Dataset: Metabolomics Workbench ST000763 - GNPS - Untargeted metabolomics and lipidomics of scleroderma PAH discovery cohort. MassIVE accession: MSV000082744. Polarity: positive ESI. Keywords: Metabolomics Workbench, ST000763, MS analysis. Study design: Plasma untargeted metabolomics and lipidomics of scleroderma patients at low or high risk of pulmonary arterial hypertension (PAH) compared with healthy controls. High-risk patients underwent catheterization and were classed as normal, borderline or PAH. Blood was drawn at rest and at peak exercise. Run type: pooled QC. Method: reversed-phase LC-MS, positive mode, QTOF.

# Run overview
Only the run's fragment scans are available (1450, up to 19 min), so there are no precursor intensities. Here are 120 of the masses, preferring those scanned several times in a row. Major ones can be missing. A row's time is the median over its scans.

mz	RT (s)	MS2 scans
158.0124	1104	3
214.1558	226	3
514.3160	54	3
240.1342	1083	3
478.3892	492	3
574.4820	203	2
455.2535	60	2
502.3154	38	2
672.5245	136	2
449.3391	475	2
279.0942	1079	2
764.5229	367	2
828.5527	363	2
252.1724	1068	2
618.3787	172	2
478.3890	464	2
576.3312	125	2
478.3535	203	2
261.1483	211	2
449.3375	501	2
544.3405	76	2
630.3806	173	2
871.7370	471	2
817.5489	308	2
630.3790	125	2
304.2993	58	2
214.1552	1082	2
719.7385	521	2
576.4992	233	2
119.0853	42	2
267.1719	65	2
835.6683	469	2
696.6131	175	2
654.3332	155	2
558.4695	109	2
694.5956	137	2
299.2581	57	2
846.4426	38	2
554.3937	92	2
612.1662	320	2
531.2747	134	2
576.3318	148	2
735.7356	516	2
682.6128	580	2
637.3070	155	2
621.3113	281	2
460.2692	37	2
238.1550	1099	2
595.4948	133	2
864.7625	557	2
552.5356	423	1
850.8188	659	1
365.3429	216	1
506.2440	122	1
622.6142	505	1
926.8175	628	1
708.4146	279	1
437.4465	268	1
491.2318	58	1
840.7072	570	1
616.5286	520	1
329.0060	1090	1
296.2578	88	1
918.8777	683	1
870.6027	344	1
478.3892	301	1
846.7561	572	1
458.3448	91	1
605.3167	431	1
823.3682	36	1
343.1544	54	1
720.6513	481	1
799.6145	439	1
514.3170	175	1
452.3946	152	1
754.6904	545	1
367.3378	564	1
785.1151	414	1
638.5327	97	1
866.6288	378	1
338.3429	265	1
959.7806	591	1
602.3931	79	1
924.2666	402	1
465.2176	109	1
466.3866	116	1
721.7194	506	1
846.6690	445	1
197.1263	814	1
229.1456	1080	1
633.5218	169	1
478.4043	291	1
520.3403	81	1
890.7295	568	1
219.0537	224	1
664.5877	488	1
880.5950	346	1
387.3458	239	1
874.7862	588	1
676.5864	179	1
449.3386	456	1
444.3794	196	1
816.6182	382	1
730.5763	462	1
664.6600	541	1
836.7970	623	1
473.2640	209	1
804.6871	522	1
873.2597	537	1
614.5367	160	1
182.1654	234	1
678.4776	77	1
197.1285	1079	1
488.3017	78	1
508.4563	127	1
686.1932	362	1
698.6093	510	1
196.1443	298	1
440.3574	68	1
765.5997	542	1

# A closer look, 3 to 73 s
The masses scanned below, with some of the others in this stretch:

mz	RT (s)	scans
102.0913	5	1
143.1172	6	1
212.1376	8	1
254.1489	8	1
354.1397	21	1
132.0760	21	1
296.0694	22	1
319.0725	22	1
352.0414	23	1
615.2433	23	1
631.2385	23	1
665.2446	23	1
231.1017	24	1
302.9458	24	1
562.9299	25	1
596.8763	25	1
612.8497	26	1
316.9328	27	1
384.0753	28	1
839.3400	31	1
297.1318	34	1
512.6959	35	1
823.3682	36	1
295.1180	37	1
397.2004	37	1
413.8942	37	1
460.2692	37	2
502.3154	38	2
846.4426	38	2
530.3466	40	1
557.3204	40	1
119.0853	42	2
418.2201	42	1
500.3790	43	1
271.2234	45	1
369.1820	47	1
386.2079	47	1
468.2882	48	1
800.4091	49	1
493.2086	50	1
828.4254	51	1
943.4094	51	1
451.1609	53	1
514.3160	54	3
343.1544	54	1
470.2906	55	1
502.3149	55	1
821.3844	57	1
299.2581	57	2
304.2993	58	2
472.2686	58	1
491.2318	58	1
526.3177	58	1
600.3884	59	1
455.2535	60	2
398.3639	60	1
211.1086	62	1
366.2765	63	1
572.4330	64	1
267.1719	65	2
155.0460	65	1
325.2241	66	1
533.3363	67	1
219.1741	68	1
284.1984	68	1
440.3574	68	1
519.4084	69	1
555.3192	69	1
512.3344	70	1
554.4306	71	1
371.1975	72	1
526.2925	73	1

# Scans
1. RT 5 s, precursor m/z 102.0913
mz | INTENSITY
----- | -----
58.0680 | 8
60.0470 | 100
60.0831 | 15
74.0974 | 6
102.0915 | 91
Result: Ion formula probably C5H12NO+.

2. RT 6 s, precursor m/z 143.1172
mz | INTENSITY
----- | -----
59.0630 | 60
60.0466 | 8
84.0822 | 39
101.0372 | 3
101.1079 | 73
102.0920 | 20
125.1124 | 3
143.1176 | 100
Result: C7H15N2O+; most likely C7H14N2O as [M+H]+. No structure assigned.

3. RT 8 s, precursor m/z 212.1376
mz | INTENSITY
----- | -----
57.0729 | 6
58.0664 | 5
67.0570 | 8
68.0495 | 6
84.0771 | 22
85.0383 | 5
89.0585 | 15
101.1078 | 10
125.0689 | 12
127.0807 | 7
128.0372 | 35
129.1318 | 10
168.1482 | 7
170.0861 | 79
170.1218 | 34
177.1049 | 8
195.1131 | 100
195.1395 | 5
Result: Low-mass fragments fit 101.1078 C5H13N2+, 68.0495 C4H6N+.

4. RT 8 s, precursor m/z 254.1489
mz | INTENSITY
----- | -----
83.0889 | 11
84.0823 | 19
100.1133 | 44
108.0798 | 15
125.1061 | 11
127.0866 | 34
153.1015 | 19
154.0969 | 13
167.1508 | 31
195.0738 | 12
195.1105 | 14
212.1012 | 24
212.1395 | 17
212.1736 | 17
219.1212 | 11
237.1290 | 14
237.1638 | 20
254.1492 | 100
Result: Precursor loses C2H2O to 212.1395, C3H6 to 212.1012, C5H7NO3 to 125.1061. Low-mass fragments fit 154.0969 C7H12N3O+.

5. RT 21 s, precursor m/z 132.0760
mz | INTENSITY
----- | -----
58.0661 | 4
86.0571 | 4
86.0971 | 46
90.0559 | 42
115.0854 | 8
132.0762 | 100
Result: Ion formula C4H10N3O2+; adduct and structure open.

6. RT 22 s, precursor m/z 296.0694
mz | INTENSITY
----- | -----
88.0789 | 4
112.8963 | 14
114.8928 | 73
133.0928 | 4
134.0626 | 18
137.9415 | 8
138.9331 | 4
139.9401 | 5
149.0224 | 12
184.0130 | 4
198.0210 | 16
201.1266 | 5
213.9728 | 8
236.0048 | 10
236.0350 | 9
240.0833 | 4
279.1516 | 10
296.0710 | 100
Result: Ion formula probably C12H14N3O4S+.

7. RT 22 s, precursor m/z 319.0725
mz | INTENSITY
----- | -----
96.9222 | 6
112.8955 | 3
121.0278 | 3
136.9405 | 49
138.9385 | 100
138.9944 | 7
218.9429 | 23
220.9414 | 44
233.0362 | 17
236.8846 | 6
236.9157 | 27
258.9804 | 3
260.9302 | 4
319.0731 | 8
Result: Ion formula C17H16ClO4+; adduct and structure open. Much of the strong signal is not assigned to this ion.

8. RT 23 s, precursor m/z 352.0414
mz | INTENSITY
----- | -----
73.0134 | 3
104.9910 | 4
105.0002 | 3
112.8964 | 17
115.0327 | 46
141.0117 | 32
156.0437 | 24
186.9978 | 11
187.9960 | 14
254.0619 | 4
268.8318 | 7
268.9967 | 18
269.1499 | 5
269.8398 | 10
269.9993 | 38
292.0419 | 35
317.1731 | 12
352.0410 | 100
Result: [M+H]+ of C14H13N3O4S2; best candidate, uncertain: Meloxicam, Cc1cnc(NC(=O)C2=C(O)c3ccccc3S(=O)(=O)N2C)s1.

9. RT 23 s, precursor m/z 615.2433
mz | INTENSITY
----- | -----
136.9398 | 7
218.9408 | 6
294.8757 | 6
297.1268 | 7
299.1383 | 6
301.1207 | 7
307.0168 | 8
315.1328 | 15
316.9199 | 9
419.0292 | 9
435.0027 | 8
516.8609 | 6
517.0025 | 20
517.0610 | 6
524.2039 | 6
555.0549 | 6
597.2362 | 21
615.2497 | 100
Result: Ion formula probably C33H35N4O8+.

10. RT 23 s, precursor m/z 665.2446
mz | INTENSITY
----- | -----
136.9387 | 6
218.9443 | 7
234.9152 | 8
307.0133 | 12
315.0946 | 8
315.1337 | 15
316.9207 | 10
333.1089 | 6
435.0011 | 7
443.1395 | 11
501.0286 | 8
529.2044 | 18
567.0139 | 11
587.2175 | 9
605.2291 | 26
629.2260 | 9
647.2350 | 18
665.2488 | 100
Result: Precursor loses H2O to 647.2350, 2 H2O to 629.2260.

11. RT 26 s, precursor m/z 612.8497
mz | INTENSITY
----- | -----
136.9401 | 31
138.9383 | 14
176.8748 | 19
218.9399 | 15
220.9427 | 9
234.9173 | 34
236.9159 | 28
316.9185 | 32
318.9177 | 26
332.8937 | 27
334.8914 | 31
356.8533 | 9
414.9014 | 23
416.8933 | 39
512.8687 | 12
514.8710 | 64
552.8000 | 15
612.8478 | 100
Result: Likely inorganic or metal-containing ion.

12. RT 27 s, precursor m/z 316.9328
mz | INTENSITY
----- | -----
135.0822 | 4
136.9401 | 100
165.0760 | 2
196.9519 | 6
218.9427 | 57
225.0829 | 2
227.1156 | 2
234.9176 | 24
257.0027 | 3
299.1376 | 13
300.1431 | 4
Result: Likely inorganic or metal-containing ion.

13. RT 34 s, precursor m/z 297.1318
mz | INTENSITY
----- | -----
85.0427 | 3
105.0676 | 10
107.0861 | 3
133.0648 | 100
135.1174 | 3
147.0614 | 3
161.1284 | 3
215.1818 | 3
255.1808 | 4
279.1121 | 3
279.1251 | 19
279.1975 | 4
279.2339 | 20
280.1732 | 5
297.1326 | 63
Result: C15H21O6+; most likely C15H20O6 as [M+H]+. No structure assigned. A better scan would help confirm this.
Assigned peaks:
  297.1326 = precursor
  133.0648 = C9H9O+ (loss of C6H12O5)

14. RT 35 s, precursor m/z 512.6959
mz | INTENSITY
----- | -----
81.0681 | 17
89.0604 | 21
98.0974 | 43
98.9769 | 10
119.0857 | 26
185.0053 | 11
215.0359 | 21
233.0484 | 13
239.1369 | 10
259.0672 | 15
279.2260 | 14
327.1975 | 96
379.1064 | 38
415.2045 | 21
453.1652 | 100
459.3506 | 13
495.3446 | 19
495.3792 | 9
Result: Low-mass fragments fit 119.0857 C9H11+, 98.0974 C6H12N+, 89.0604 C4H9O2+. Often a marker: 89.0604 (polyethylene glycol unit); isomers are possible.

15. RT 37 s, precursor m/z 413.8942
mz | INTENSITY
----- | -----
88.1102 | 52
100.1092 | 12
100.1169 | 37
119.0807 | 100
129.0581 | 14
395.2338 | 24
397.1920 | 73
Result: Likely inorganic or metal-containing ion. A better scan would help confirm this.

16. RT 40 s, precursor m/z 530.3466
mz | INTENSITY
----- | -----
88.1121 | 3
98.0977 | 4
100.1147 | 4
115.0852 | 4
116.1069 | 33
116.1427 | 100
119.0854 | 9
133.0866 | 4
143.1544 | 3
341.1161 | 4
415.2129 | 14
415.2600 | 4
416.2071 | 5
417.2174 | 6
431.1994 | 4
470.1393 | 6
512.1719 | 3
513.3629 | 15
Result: Candidate ion formulas, none certain: C31H48NO6+, score 0.47. Low-mass fragments fit 119.0854 C9H11+, 116.1427 C7H18N+.

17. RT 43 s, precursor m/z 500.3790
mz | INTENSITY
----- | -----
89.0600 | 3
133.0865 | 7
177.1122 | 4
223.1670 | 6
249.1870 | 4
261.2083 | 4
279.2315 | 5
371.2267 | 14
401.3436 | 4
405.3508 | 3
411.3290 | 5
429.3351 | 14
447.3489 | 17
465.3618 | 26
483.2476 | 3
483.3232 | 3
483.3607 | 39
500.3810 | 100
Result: Ion formula probably C24H54NO9+. The call may need more than this one scan.

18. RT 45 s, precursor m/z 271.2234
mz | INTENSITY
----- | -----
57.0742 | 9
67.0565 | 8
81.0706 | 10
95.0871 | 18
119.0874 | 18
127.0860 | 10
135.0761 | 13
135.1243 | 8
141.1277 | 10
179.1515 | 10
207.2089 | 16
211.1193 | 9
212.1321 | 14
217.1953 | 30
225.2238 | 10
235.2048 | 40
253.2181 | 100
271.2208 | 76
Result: Unassigned.

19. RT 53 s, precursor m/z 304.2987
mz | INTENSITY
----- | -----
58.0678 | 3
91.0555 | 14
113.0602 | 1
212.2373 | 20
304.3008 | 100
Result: Ion formula C21H38N+; adduct and structure open. Class: Benzene and substituted derivatives. A better scan would help confirm this.
Assigned peaks:
  304.3008 = precursor
  212.2373 = C14H30N+ (loss of C7H8)

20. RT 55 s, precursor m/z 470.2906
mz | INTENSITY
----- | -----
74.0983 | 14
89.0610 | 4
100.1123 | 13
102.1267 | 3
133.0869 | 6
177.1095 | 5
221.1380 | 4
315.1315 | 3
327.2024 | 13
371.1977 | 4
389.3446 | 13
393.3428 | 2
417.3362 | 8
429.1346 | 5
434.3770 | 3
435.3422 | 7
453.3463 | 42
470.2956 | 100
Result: Low-mass fragments fit 133.0869 C6H13O3+, 100.1123 C6H14N+.

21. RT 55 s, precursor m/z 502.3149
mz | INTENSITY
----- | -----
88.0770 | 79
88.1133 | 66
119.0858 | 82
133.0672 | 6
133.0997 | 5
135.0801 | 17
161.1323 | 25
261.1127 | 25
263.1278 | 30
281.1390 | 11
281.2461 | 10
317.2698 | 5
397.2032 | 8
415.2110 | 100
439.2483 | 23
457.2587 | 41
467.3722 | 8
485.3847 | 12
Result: Precursor loses C2H7N to 457.2587. Low-mass fragments fit 161.1323 C12H17+, 119.0858 C9H11+.

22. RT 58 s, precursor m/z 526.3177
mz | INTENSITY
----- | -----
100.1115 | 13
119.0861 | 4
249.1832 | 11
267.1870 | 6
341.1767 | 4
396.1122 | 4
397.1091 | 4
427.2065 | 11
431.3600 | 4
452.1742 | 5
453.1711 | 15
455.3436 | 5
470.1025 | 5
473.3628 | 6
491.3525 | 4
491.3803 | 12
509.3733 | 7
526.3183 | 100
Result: Low-mass fragments fit 119.0861 C9H11+, 100.1115 C6H14N+.

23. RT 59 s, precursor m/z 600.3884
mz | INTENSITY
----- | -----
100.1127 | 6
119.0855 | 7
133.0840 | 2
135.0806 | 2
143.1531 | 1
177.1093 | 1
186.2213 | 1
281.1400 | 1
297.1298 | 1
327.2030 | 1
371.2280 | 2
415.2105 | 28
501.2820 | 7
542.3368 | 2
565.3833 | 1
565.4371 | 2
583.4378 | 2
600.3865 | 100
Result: Low-mass fragments fit 119.0855 C9H11+, 100.1127 C6H14N+.

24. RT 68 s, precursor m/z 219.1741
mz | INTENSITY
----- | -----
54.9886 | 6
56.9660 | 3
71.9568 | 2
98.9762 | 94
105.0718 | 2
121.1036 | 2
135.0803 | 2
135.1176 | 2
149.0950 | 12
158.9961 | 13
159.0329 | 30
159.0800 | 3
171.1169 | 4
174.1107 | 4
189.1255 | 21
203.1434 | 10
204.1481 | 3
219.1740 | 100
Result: Ion formula C15H23O+; adduct and structure open. May be an in-source fragment. Much of the strong signal is not assigned to this ion.

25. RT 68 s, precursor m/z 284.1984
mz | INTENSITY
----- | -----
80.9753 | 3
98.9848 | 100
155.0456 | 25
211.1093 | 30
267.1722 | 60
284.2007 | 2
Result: C12H27O4P, seen as [M+NH4]+; assigned to Tributyl phosphate, CCCCOP(=O)(OCCCC)OCCCC. Class: Organic phosphoric acids and derivatives.
Possible structures for C12H27O4P [M+NH4]+ (probability):
  Tributyl phosphate, CCCCOP(=O)(OCCCC)OCCCC 96%
  something else 4%
Assigned peaks:
  284.2007 = precursor
  267.1722 = C12H28O4P+ (loss of NH3)
  211.1093 = C8H20O4P+ from *OP(=O)(OCCCC)OCCCC
  98.9848 = H4O4P+ (loss of C12H27N)

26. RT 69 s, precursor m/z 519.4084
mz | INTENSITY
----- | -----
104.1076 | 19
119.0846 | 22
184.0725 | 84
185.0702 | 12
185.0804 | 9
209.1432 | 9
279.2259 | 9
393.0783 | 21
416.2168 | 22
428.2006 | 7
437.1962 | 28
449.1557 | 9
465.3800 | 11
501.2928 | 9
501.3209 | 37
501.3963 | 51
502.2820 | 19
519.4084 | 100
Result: Precursor loses H2O to 501.3963. Low-mass fragments fit 104.1076 C5H14NO+. Often a marker: 104.1076 (choline); isomers are possible.

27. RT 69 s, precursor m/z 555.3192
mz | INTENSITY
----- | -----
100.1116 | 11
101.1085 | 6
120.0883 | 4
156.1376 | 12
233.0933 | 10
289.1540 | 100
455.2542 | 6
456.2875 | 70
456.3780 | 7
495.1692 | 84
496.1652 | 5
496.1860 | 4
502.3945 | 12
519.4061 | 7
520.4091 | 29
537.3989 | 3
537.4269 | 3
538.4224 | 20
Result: Comes out with scan 25, and the two masses fit one molecule, C12H27O4P, as [M+NH4]+ there and [2M+Na]+ here. The ion is then C24H54NaO8P2+.

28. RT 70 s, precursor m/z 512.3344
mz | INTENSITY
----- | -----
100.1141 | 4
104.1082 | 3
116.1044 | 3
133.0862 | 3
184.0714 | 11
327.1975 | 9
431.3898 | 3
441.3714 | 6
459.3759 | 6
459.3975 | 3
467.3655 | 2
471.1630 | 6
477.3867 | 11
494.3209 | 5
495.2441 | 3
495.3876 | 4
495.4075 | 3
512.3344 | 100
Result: Ion formula probably C24H51NO8P+.

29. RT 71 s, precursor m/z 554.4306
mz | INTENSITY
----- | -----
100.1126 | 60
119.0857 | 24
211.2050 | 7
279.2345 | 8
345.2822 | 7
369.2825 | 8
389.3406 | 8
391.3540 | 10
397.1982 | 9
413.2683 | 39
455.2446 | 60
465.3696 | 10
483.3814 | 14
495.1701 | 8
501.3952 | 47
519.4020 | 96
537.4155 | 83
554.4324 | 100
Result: Low-mass fragments fit 119.0857 C9H11+, 100.1126 C6H14N+.

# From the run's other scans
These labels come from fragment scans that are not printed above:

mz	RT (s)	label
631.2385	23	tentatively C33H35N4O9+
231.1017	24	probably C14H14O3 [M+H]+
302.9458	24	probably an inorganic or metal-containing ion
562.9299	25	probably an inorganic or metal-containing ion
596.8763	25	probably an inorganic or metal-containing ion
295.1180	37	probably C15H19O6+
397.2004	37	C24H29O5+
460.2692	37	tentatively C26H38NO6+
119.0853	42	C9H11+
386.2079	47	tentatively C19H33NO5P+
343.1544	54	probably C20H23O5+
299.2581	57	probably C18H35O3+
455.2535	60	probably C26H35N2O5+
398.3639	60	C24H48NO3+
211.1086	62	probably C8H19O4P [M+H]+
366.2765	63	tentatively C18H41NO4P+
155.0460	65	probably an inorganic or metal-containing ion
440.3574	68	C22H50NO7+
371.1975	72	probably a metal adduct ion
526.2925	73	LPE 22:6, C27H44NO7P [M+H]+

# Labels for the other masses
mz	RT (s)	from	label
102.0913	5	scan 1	tentatively C5H12NO+
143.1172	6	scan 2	probably C7H14N2O [M+H]+
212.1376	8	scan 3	not assigned
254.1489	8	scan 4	not assigned
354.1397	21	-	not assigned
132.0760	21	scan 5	probably C4H10N3O2+
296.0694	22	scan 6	tentatively C12H14N3O4S+
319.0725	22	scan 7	probably C17H16ClO4+ (the spectrum may be mixed)
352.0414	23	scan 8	tentatively Meloxicam, C14H13N3O4S2 [M+H]+
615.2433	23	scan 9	tentatively C33H35N4O8+
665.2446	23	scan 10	not assigned
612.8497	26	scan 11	probably an inorganic or metal-containing ion
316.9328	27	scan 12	probably an inorganic or metal-containing ion
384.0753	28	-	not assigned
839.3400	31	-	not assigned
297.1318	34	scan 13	probably C15H20O6 [M+H]+
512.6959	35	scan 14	not assigned
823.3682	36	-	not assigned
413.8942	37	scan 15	probably an inorganic or metal-containing ion
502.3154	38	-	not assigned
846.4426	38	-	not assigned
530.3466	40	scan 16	not assigned
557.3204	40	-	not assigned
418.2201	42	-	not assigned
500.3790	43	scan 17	tentatively C24H54NO9+
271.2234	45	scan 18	not assigned
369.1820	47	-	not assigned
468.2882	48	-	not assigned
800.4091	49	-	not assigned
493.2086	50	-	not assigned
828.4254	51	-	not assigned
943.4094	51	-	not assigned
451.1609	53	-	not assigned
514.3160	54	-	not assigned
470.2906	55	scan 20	not assigned
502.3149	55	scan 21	not assigned
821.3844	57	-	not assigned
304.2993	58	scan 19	probably C21H38N+
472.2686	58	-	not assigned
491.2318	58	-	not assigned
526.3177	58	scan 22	not assigned
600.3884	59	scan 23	not assigned
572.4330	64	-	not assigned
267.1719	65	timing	probably [M+H]+ of the molecule that gives 284.1984 (Tributyl phosphate), usually a lab contaminant
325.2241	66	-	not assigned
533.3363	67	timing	probably [2M+H]+ of the molecule that gives 284.1984 (Tributyl phosphate), usually a lab contaminant
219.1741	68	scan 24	probably C15H23O+ (the spectrum may be mixed)
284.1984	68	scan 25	Tributyl phosphate, C12H27O4P [M+NH4]+, usually a lab contaminant
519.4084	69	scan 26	not assigned
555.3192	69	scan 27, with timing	probably [2M+Na]+ of the molecule that gives 284.1984 (Tributyl phosphate), usually a lab contaminant
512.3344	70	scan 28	tentatively C24H51NO8P+
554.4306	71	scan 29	not assigned

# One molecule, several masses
- At 68 s, 4 masses probably come from one molecule, Tributyl phosphate (C12H27O4P), usually a lab contaminant: 284.1984 [M+NH4]+, 267.1719 [M+H]+, 533.3363 [2M+H]+ and 555.3192 [2M+Na]+.